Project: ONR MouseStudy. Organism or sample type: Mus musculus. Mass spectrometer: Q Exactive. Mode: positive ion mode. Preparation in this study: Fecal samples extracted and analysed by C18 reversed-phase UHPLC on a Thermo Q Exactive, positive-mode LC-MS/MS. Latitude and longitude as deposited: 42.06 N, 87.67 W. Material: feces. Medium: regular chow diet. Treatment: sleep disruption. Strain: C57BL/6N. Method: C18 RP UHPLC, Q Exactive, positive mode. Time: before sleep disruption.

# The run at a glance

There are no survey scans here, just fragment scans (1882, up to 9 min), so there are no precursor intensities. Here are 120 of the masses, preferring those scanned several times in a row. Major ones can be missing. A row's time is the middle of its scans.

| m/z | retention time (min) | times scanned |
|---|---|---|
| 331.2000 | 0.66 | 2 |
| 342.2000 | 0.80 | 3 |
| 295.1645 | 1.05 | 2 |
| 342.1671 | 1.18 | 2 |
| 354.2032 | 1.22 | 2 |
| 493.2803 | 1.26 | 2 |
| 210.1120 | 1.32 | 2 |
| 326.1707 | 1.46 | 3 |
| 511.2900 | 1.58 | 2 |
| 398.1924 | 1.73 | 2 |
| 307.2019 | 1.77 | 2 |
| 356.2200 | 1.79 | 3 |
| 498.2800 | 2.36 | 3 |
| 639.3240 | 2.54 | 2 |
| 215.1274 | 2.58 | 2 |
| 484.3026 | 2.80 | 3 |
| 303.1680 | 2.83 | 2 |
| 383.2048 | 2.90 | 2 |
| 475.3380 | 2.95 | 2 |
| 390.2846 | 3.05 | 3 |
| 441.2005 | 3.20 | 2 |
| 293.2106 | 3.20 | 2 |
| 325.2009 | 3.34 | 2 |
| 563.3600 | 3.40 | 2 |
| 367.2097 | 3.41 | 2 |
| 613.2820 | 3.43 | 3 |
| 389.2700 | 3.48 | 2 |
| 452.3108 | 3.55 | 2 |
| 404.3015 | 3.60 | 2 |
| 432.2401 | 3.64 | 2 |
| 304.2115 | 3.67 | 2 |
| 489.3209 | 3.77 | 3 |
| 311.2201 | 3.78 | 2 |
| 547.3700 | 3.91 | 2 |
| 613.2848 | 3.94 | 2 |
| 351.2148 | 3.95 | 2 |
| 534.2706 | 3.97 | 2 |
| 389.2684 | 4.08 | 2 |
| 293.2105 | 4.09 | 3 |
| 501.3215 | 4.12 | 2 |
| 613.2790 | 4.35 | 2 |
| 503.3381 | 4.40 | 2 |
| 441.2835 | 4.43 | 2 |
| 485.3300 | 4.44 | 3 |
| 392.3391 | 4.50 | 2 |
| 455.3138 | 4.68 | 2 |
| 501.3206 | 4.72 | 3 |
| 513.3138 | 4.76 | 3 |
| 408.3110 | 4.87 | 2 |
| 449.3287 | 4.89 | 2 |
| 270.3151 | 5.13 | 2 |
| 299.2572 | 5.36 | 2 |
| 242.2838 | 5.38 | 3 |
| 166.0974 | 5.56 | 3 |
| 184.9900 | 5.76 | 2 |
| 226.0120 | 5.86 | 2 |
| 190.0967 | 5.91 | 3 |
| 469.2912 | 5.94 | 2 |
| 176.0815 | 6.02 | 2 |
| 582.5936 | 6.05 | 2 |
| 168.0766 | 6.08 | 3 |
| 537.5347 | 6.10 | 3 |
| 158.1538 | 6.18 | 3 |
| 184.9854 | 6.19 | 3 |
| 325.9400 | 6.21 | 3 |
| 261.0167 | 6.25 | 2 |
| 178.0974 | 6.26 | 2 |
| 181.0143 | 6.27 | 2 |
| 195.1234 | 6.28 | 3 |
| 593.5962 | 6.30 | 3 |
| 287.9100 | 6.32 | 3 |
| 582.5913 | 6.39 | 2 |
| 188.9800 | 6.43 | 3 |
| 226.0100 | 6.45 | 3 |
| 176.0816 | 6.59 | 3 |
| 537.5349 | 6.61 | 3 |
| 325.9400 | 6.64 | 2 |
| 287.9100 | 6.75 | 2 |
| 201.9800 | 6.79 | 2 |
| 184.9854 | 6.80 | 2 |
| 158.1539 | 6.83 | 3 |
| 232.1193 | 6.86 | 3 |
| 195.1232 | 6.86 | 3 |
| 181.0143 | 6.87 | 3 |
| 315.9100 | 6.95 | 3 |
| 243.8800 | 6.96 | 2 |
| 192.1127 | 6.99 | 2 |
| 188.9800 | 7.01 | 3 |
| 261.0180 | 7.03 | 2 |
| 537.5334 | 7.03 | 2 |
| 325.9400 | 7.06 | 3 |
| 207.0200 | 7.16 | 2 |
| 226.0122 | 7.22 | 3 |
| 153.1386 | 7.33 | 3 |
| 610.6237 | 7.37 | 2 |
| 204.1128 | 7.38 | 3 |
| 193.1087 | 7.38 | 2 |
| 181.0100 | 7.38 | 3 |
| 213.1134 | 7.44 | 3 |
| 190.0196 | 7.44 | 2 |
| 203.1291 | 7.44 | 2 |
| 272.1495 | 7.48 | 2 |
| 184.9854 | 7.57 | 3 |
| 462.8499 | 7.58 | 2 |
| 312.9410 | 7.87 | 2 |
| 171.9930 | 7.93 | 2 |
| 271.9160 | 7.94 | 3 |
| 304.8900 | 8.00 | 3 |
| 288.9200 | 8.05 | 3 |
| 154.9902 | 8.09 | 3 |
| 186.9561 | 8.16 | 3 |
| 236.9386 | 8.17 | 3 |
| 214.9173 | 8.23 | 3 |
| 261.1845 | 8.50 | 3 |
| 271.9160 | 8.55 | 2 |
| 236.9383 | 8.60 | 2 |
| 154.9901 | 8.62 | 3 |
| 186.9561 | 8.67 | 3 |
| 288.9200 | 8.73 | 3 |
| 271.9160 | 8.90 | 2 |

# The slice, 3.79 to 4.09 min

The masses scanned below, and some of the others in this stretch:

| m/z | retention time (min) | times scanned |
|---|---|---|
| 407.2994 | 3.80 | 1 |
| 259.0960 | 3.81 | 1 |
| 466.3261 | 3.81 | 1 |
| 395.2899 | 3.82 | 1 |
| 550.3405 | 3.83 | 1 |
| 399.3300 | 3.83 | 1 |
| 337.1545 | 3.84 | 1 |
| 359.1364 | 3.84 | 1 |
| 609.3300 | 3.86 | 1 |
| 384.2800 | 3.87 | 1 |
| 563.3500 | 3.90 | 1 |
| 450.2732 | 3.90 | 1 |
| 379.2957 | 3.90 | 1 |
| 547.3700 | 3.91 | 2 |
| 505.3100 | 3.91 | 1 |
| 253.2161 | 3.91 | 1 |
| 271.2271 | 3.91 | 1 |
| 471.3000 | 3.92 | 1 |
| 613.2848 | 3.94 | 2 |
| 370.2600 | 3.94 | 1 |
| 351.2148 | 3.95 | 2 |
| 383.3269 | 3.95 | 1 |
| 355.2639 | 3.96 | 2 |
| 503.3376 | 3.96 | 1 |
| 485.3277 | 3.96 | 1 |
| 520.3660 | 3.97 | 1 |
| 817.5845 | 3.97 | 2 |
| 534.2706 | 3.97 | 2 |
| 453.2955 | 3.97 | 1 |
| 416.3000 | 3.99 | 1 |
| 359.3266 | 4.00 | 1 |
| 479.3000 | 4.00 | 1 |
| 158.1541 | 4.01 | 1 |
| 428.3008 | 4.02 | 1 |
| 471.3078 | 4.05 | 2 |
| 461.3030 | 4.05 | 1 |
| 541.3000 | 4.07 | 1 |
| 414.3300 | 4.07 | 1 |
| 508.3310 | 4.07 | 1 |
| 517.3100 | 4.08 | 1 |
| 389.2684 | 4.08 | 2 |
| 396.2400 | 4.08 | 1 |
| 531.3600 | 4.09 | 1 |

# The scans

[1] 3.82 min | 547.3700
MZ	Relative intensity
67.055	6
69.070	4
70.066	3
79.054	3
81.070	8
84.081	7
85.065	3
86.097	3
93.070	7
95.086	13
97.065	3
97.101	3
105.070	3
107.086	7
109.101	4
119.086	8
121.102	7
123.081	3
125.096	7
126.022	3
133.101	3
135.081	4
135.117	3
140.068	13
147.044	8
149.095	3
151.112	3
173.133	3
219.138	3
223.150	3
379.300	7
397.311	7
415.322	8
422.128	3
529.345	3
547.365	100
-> By mass alone: 173.133 C13H17+, 135.117 C10H15+, 133.101 C10H13+, 119.086 C9H11+, 109.101 C8H13+, 107.086 C8H11+, 105.070 C8H9+, 97.101 C7H13+, 95.086 C7H11+, 93.070 C7H9+, 86.097 C5H12N+, 84.081 C5H10N+, 81.070 C6H9+, 79.054 C6H7+, 70.066 C4H8N+, 69.070 C5H9+, 67.055 C5H7+. Often a marker: 86.097 (leucine or isoleucine immonium), 84.081 (lysine or pipecolate immonium), 70.066 (proline immonium); isomers are possible.

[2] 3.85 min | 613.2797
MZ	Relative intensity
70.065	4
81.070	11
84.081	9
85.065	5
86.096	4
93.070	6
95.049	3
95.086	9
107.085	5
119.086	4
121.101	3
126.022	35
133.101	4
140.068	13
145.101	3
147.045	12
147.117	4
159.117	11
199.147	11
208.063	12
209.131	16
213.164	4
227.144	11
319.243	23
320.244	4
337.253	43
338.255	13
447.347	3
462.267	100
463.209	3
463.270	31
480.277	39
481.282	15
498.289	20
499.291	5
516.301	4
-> [M+NH4]+ of C26H45NO10S2; a weak lead is 3-Sulfocholyltaurine, CC(CCC(=O)NCCS(=O)(=O)O)C1CCC2C3C(O)CC4CC(OS(=O)(=O)O)CCC4(C)C3CC(O)C12C or something close to it. (p = 0.52).
Annotated peaks: 516.301 C26H46NO7S+; 498.289 C23H48NO6S2+; 227.144 C16H19O+; 213.164 C16H21+; 208.063 C7H14NO4S+; 199.147 C15H19+; 159.117 C12H15+; 147.117 C11H15+; 147.045 C9H7O2+; 133.101 C10H13+; 126.022 C2H8NO3S+; 119.086 C9H11+; 107.085 C8H11+; 95.086 C7H11+; 93.070 C7H9+; 86.096 C5H12N+; 85.065 C5H9O+; 84.081 C5H10N+; 81.070 C6H9+
Candidates for C26H45NO10S2 [M+NH4]+, with the chance of each: 3-Sulfocholyltaurine, CC(CCC(=O)NCCS(=O)(=O)O)C1CCC2C3C(O)CC4CC(OS(=O)(=O)O)CCC4(C)C3CC(O)C12C (28%); CC(CCC(=O)NCCS(=O)(=O)O)C1CCC2C3C(OS(=O)(=O)O)CC4CC(O)CCC4(C)C3CC(O)C12C (14%); CC(CCC(=O)NCCS(=O)(=O)O)C1CCC2C3C(O)CC4CC(O)CCC4(C)C3CC(OS(=O)(=O)O)C12C (in silico) (3%); not listed (55%)

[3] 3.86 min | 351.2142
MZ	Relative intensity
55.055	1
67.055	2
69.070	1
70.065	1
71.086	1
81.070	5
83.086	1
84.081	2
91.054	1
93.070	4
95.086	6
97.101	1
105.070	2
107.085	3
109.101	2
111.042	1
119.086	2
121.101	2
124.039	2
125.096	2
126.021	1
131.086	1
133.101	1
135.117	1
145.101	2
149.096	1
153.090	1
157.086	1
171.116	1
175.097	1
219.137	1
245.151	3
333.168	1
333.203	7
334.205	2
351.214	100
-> Losses from the precursor: H2O to 333.203. By mass alone: 145.101 C11H13+, 135.117 C10H15+, 133.101 C10H13+, 131.086 C10H11+, 119.086 C9H11+, 109.101 C8H13+, 107.085 C8H11+, 105.070 C8H9+, 97.101 C7H13+, 95.086 C7H11+, 93.070 C7H9+, 91.054 C7H7+, 84.081 C5H10N+, 83.086 C6H11+, 81.070 C6H9+, 71.086 C5H11+, 70.065 C4H8N+, 69.070 C5H9+, 67.055 C5H7+, 55.055 C4H7+. Often a marker: 91.054 (benzyl or tropylium), 84.081 (lysine or pipecolate immonium), 70.065 (proline immonium); isomers are possible.

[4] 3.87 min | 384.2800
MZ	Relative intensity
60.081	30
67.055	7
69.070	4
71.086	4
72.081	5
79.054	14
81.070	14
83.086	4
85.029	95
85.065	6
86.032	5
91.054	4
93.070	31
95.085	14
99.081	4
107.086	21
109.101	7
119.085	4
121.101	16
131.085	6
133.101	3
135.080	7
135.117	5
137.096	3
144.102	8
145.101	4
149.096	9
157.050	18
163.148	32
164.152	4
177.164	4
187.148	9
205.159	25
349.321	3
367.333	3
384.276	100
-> By mass alone: 163.148 C12H19+, 135.117 C10H15+, 131.085 C10H11+, 109.101 C8H13+, 107.086 C8H11+, 95.085 C7H11+, 93.070 C7H9+, 85.029 C4H5O2+, 81.070 C6H9+, 79.054 C6H7+, 72.081 C4H10N+, 67.055 C5H7+, 60.081 C3H10N+. Often a marker: 85.029 (the acylcarnitine marker); isomers are possible.

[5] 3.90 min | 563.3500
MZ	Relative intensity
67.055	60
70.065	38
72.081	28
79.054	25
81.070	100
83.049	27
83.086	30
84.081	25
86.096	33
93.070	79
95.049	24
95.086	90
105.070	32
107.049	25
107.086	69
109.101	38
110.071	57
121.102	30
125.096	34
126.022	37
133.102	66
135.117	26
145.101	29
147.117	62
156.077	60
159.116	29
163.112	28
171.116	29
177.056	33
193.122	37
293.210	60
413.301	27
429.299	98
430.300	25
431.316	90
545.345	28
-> By mass alone: 147.117 C11H15+, 145.101 C11H13+, 135.117 C10H15+, 133.102 C10H13+, 109.101 C8H13+, 107.086 C8H11+, 105.070 C8H9+, 95.086 C7H11+, 93.070 C7H9+, 86.096 C5H12N+, 84.081 C5H10N+, 83.086 C6H11+, 81.070 C6H9+, 79.054 C6H7+, 72.081 C4H10N+, 70.065 C4H8N+, 67.055 C5H7+. Often a marker: 86.096 (leucine or isoleucine immonium), 84.081 (lysine or pipecolate immonium), 70.065 (proline immonium); isomers are possible.

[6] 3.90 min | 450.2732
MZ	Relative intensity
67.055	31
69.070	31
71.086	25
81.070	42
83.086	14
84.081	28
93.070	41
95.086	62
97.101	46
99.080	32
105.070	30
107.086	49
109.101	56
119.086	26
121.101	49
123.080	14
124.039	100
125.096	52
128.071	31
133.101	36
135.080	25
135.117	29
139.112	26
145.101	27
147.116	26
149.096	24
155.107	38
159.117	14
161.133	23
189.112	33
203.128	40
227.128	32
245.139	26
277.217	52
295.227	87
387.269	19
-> Tentative composition C21H40NO9+. This scan alone may not settle the call. (p = 0.74).
Annotated peaks: 295.227 C18H31O3+; 277.217 C18H29O2+; 245.139 C12H21O5+; 227.128 C12H19O4+; 203.128 C10H19O4+; 189.112 C9H17O4+; 161.133 C12H17+; 159.117 C12H15+; 155.107 C9H15O2+; 149.096 C10H13O+; 147.116 C11H15+; 145.101 C11H13+; 139.112 C9H15O+; 135.117 C10H15+; 135.080 C9H11O+; 133.101 C10H13+; 125.096 C8H13O+; 123.080 C8H11O+; 119.086 C9H11+; 109.101 C8H13+; 107.086 C8H11+; 105.070 C8H9+; 99.080 C6H11O+; 97.101 C7H13+; 95.086 C7H11+; 93.070 C7H9+; 83.086 C6H11+; 81.070 C6H9+; 71.086 C5H11+; 69.070 C5H9+; 67.055 C5H7+

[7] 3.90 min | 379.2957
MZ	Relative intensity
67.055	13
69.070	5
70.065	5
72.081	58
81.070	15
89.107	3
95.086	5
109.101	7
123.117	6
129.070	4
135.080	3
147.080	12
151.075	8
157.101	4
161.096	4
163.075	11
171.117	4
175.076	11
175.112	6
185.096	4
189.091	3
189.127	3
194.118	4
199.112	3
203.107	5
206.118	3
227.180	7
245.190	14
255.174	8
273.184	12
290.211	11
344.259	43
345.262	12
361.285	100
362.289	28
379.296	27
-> Tentative composition C22H39N2O3+. (p = 0.79).
Annotated peaks: 379.296 precursor; 361.285 C22H37N2O2+; 344.259 C22H34NO2+; 290.211 C18H28NO2+; 245.190 C17H25O+; 203.107 C13H15O2+; 175.112 C12H15O+; 175.076 C11H11O2+; 171.117 C13H15+; 163.075 C10H11O2+; 161.096 C11H13O+; 151.075 C9H11O2+; 147.080 C10H11O+; 123.117 C9H15+; 109.101 C8H13+; 95.086 C7H11+; 81.070 C6H9+; 72.081 C4H10N+; 70.065 C4H8N+; 69.070 C5H9+; 67.055 C5H7+

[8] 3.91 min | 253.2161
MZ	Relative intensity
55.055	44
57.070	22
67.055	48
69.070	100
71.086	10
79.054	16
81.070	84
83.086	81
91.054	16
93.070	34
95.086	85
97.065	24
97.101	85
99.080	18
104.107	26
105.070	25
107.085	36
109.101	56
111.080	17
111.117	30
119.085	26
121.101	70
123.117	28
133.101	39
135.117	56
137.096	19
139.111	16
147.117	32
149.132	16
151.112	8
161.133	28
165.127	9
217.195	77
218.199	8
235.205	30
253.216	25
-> Ion formula C16H29O2+; adduct and structure open. (p = 1.00).
Annotated peaks: 253.216 precursor; 235.205 C16H27O+; 217.195 C16H25+; 165.127 C11H17O+; 151.112 C10H15O+; 149.132 C11H17+; 139.111 C9H15O+; 137.096 C9H13O+; 135.117 C10H15+; 133.101 C10H13+; 123.117 C9H15+; 119.085 C9H11+; 111.117 C8H15+; 111.080 C7H11O+; 109.101 C8H13+; 107.085 C8H11+; 105.070 C8H9+; 99.080 C6H11O+; 97.101 C7H13+; 97.065 C6H9O+; 95.086 C7H11+; 93.070 C7H9+; 91.054 C7H7+; 83.086 C6H11+; 81.070 C6H9+; 79.054 C6H7+; 71.086 C5H11+; 69.070 C5H9+; 67.055 C5H7+; 57.070 C4H9+; 55.055 C4H7+

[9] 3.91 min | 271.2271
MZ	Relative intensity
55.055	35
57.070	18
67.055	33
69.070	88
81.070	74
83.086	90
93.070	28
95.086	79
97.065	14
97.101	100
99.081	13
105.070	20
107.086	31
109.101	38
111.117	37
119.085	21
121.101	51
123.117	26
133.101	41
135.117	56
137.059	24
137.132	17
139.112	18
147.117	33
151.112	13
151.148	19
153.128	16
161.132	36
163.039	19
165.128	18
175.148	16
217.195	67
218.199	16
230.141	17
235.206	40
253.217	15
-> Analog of Nephrosteranic acid (CCCCCCCCCCCC1OC(=O)C(C)C1C(=O)O); mass difference -27.9949, -CO. Likely C16H30O3, observed as [M+H]+. The scaffold is a hypothesis.
Annotated peaks: 253.217 C16H29O2+; 235.206 C16H27O+; 217.195 C16H25+; 175.148 C13H19+; 147.117 C11H15+; 137.132 C10H17+; 135.117 C10H15+; 133.101 C10H13+; 123.117 C9H15+; 119.085 C9H11+; 109.101 C8H13+; 107.086 C8H11+; 105.070 C8H9+; 97.101 C7H13+; 97.065 C6H9O+; 95.086 C7H11+; 93.070 C7H9+; 83.086 C6H11+; 81.070 C6H9+; 69.070 C5H9+; 67.055 C5H7+; 57.070 C4H9+; 55.055 C4H7+

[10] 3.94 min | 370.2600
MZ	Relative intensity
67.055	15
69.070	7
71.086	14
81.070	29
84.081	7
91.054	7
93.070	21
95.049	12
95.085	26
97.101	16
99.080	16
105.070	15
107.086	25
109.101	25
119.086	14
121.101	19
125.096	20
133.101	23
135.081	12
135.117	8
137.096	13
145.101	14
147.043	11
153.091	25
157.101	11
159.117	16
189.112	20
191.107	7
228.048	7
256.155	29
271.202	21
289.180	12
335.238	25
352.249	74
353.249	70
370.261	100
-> Tentative composition C20H36NO5+. (p = 0.55).
Annotated peaks: 370.261 precursor; 352.249 C20H34NO4+; 289.180 C18H25O3+; 256.155 C13H22NO4+; 191.107 C12H15O2+; 189.112 C9H17O4+; 159.117 C12H15+; 157.101 C12H13+; 153.091 C9H13O2+; 147.043 C9H7O2+; 145.101 C11H13+; 137.096 C9H13O+; 135.117 C10H15+; 135.081 C9H11O+; 133.101 C10H13+; 125.096 C8H13O+; 119.086 C9H11+; 109.101 C8H13+; 107.086 C8H11+; 105.070 C8H9+; 99.080 C6H11O+; 97.101 C7H13+; 95.085 C7H11+; 95.049 C6H7O+; 93.070 C7H9+; 91.054 C7H7+; 84.081 C5H10N+; 81.070 C6H9+; 71.086 C5H11+; 69.070 C5H9+; 67.055 C5H7+

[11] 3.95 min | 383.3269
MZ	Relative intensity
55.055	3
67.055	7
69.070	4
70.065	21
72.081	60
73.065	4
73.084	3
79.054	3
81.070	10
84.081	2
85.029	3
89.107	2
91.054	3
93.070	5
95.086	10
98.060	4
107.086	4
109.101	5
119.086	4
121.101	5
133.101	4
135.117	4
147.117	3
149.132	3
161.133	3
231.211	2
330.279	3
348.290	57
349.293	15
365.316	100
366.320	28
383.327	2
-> Ion C22H43N2O3+, likely [M+H]+ of C22H42N2O3; structure open. (p = 0.97).
Annotated peaks: 383.327 precursor; 365.316 C22H41N2O2+; 348.290 C22H38NO2+; 135.117 C10H15+; 109.101 C8H13+; 107.086 C8H11+; 98.060 C5H8NO+; 95.086 C7H11+; 93.070 C7H9+; 81.070 C6H9+; 73.065 C4H9O+; 72.081 C4H10N+; 70.065 C4H8N+; 67.055 C5H7+

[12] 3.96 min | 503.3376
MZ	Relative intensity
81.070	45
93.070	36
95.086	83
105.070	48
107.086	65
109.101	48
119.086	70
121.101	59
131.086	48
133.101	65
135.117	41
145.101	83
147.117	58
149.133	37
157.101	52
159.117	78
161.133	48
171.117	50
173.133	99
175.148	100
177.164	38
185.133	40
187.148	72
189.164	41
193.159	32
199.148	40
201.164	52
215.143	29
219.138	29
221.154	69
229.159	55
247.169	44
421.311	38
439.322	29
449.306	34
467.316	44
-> Formula C30H46O6, ion [M+H]+. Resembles ilexgeninA (CC1CCC2(C(=O)O)CCC3(C)C(=CCC4C5(C)CCC(O)C(C)(C(=O)O)C5CCC43C)C2C1(C)O) but not peak for peak; possibly an isomer.
Annotated peaks: 467.316 C30H43O4+; 439.322 C29H43O3+; 421.311 C29H41O2+; 247.169 C16H23O2+; 221.154 C14H21O2+; 219.138 C14H19O2+; 201.164 C15H21+; 199.148 C15H19+; 193.159 C13H21O+; 189.164 C14H21+; 187.148 C14H19+; 185.133 C14H17+; 177.164 C13H21+; 175.148 C13H19+; 173.133 C13H17+; 171.117 C13H15+; 161.133 C12H17+; 159.117 C12H15+; 157.101 C12H13+; 149.133 C11H17+; 147.117 C11H15+; 145.101 C11H13+; 135.117 C10H15+; 133.101 C10H13+; 131.086 C10H11+; 119.086 C9H11+; 109.101 C8H13+; 107.086 C8H11+; 105.070 C8H9+; 95.086 C7H11+; 93.070 C7H9+; 81.070 C6H9+

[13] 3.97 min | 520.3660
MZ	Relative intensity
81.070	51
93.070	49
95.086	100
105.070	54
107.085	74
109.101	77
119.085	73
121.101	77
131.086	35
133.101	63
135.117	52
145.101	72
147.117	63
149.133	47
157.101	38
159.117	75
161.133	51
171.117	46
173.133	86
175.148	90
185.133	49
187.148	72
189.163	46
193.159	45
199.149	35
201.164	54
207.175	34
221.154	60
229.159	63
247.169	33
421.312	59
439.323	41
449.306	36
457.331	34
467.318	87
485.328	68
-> Elutes with scan 12, and together they fit one molecule, C30H46O6, as [M+H]+ there and [M+NH4]+ here. The ion is then C30H50NO6+.
Annotated peaks: 485.328 C30H45O5+; 467.318 C30H43O4+; 457.331 C29H45O4+; 449.306 C30H41O3+; 439.323 C29H43O3+; 421.312 C29H41O2+; 247.169 C16H23O2+; 229.159 C16H21O+; 221.154 C14H21O2+; 207.175 C14H23O+; 201.164 C15H21+; 199.149 C15H19+; 193.159 C13H21O+; 189.163 C14H21+; 187.148 C14H19+; 185.133 C14H17+; 175.148 C13H19+; 173.133 C13H17+; 171.117 C13H15+; 161.133 C12H17+; 159.117 C12H15+; 157.101 C12H13+; 149.133 C11H17+; 147.117 C11H15+; 145.101 C11H13+; 135.117 C10H15+; 133.101 C10H13+; 131.086 C10H11+; 119.085 C9H11+; 109.101 C8H13+; 107.085 C8H11+; 105.070 C8H9+; 95.086 C7H11+; 93.070 C7H9+; 81.070 C6H9+

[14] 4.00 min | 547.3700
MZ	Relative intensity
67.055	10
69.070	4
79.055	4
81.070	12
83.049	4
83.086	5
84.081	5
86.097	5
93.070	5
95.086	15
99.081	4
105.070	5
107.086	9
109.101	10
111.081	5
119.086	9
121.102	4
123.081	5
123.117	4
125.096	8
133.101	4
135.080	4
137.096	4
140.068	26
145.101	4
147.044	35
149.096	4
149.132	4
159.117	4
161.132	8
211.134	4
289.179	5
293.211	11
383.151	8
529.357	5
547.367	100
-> Losses from the precursor: H2O to 529.357. By mass alone: 161.132 C12H17+, 159.117 C12H15+, 145.101 C11H13+, 133.101 C10H13+, 123.117 C9H15+, 119.086 C9H11+, 109.101 C8H13+, 107.086 C8H11+, 105.070 C8H9+, 95.086 C7H11+, 93.070 C7H9+, 86.097 C5H12N+, 84.081 C5H10N+, 83.086 C6H11+, 81.070 C6H9+, 79.055 C6H7+, 69.070 C5H9+, 67.055 C5H7+.

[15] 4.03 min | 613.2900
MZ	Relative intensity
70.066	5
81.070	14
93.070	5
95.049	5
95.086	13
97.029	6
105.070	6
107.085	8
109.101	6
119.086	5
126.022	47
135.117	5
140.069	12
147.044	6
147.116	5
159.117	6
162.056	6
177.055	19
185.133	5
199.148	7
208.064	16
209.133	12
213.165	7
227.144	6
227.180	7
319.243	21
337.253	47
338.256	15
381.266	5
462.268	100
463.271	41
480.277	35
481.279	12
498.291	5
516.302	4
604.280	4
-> By mass alone: 159.117 C12H15+, 135.117 C10H15+, 119.086 C9H11+, 109.101 C8H13+, 107.085 C8H11+, 105.070 C8H9+, 95.086 C7H11+, 93.070 C7H9+, 81.070 C6H9+.

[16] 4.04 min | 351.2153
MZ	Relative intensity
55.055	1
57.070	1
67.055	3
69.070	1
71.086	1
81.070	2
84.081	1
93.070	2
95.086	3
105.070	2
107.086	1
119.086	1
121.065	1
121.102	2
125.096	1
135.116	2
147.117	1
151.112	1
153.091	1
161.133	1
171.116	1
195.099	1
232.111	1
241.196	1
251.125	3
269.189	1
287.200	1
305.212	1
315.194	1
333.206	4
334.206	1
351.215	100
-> Losses from the precursor: H2O to 333.206, 2 H2O to 315.194, CH2O2 + H2O to 287.200. By mass alone: 161.133 C12H17+, 147.117 C11H15+, 119.086 C9H11+, 107.086 C8H11+, 105.070 C8H9+, 95.086 C7H11+, 93.070 C7H9+, 84.081 C5H10N+, 81.070 C6H9+, 71.086 C5H11+, 69.070 C5H9+, 67.055 C5H7+, 57.070 C4H9+, 55.055 C4H7+. Often a marker: 84.081 (lysine or pipecolate immonium); isomers are possible.

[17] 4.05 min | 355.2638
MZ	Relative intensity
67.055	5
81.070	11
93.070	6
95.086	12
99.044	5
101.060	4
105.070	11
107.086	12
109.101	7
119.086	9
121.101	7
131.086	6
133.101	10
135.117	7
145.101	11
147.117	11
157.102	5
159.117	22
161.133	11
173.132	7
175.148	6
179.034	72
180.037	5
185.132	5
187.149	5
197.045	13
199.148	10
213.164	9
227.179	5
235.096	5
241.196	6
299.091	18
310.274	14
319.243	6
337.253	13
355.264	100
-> Ion formula C24H35O2+; adduct and structure open. Possibly formed in the source. (p = 0.94).
Annotated peaks: 355.264 precursor; 337.253 C24H33O+; 319.243 C24H31+; 241.196 C18H25+; 227.179 C17H23+; 213.164 C16H21+; 199.148 C15H19+; 187.149 C14H19+; 185.132 C14H17+; 175.148 C13H19+; 173.132 C13H17+; 161.133 C12H17+; 159.117 C12H15+; 157.102 C12H13+; 147.117 C11H15+; 145.101 C11H13+; 135.117 C10H15+; 133.101 C10H13+; 131.086 C10H11+; 119.086 C9H11+; 109.101 C8H13+; 107.086 C8H11+; 105.070 C8H9+; 101.060 C5H9O2+; 99.044 C5H7O2+; 95.086 C7H11+; 93.070 C7H9+; 81.070 C6H9+; 67.055 C5H7+

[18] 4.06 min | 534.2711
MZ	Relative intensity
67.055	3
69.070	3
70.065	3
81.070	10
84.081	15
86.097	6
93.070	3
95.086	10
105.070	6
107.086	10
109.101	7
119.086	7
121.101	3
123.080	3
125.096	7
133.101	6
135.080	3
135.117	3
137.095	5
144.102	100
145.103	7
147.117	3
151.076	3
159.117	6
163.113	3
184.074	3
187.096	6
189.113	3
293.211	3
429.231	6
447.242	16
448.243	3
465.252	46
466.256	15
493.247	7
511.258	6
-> By mass alone: 159.117 C12H15+, 133.101 C10H13+, 119.086 C9H11+, 109.101 C8H13+, 107.086 C8H11+, 105.070 C8H9+, 95.086 C7H11+, 86.097 C5H12N+, 84.081 C5H10N+, 81.070 C6H9+. Often a marker: 84.081 (lysine or pipecolate immonium); isomers are possible. Tentative formulas, best first: C25H44NO9S+ 0.14.

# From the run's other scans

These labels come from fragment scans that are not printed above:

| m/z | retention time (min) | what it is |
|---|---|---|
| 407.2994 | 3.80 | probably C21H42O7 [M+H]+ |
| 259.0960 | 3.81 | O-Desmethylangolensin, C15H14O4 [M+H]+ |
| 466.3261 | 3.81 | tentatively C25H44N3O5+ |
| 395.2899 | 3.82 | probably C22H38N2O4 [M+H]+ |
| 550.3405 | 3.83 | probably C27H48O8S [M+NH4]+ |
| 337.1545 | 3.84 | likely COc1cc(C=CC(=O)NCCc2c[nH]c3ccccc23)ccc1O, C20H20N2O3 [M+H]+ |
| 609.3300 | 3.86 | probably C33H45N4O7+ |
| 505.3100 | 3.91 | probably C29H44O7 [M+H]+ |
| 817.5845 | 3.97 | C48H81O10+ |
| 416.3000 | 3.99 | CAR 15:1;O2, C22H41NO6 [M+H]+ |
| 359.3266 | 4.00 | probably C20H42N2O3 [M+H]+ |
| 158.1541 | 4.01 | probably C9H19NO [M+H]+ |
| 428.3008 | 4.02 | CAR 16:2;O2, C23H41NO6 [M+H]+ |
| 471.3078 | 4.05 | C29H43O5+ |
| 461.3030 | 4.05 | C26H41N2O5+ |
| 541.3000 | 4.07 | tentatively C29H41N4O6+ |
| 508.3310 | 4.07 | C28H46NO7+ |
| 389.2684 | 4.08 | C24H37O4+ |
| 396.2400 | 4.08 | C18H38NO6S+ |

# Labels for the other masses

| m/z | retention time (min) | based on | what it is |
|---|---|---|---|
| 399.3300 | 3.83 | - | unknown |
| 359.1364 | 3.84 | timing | probably [M+Na]+ of the molecule that gives 337.1545 (likely COc1cc(C=CC(=O)NCCc2c[nH]c3ccccc23)ccc1O) |
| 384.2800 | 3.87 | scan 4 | unknown |
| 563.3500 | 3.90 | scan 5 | unknown |
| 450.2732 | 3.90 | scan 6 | tentatively C21H40NO9+ |
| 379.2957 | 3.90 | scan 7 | tentatively C22H39N2O3+ |
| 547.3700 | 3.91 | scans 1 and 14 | unknown |
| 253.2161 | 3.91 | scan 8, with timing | probably [M+H-H2O]+ of the molecule that gives 271.2271 (C16H30O3) |
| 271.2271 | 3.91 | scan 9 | probably C16H30O3 [M+H]+ |
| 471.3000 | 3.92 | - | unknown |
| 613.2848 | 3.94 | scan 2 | tentatively 3-Sulfocholyltaurine or an isomer, C26H45NO10S2 [M+NH4]+ |
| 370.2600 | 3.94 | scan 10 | tentatively C20H36NO5+ |
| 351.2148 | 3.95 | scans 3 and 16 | unknown |
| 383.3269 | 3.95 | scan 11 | probably C22H42N2O3 [M+H]+ |
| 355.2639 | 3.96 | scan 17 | C24H35O2+ |
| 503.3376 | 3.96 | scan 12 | tentatively ilexgeninA or an isomer, C30H46O6 [M+H]+ |
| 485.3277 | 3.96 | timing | probably [M+H-H2O]+ of the molecule that gives 503.3376 (tentatively ilexgeninA or an isomer) |
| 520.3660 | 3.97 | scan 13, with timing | probably [M+NH4]+ of the molecule that gives 503.3376 (tentatively ilexgeninA or an isomer) |
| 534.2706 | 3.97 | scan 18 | unknown |
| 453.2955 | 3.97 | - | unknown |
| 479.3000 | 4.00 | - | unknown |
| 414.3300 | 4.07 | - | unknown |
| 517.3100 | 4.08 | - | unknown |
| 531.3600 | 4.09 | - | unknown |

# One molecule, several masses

- At 3.84 min, 2 masses probably come from one molecule, likely COc1cc(C=CC(=O)NCCc2c[nH]c3ccccc23)ccc1O (C20H20N2O3): 337.1545 [M+H]+ and 359.1364 [M+Na]+.
- At 3.91 min, 2 masses probably come from one molecule, C16H30O3: 271.2271 [M+H]+ and 253.2161 [M+H-H2O]+.
- At 3.96 min, 3 masses probably come from one molecule, tentatively ilexgeninA or an isomer (C30H46O6): 503.3376 [M+H]+, 520.3660 [M+NH4]+ and 485.3277 [M+H-H2O]+.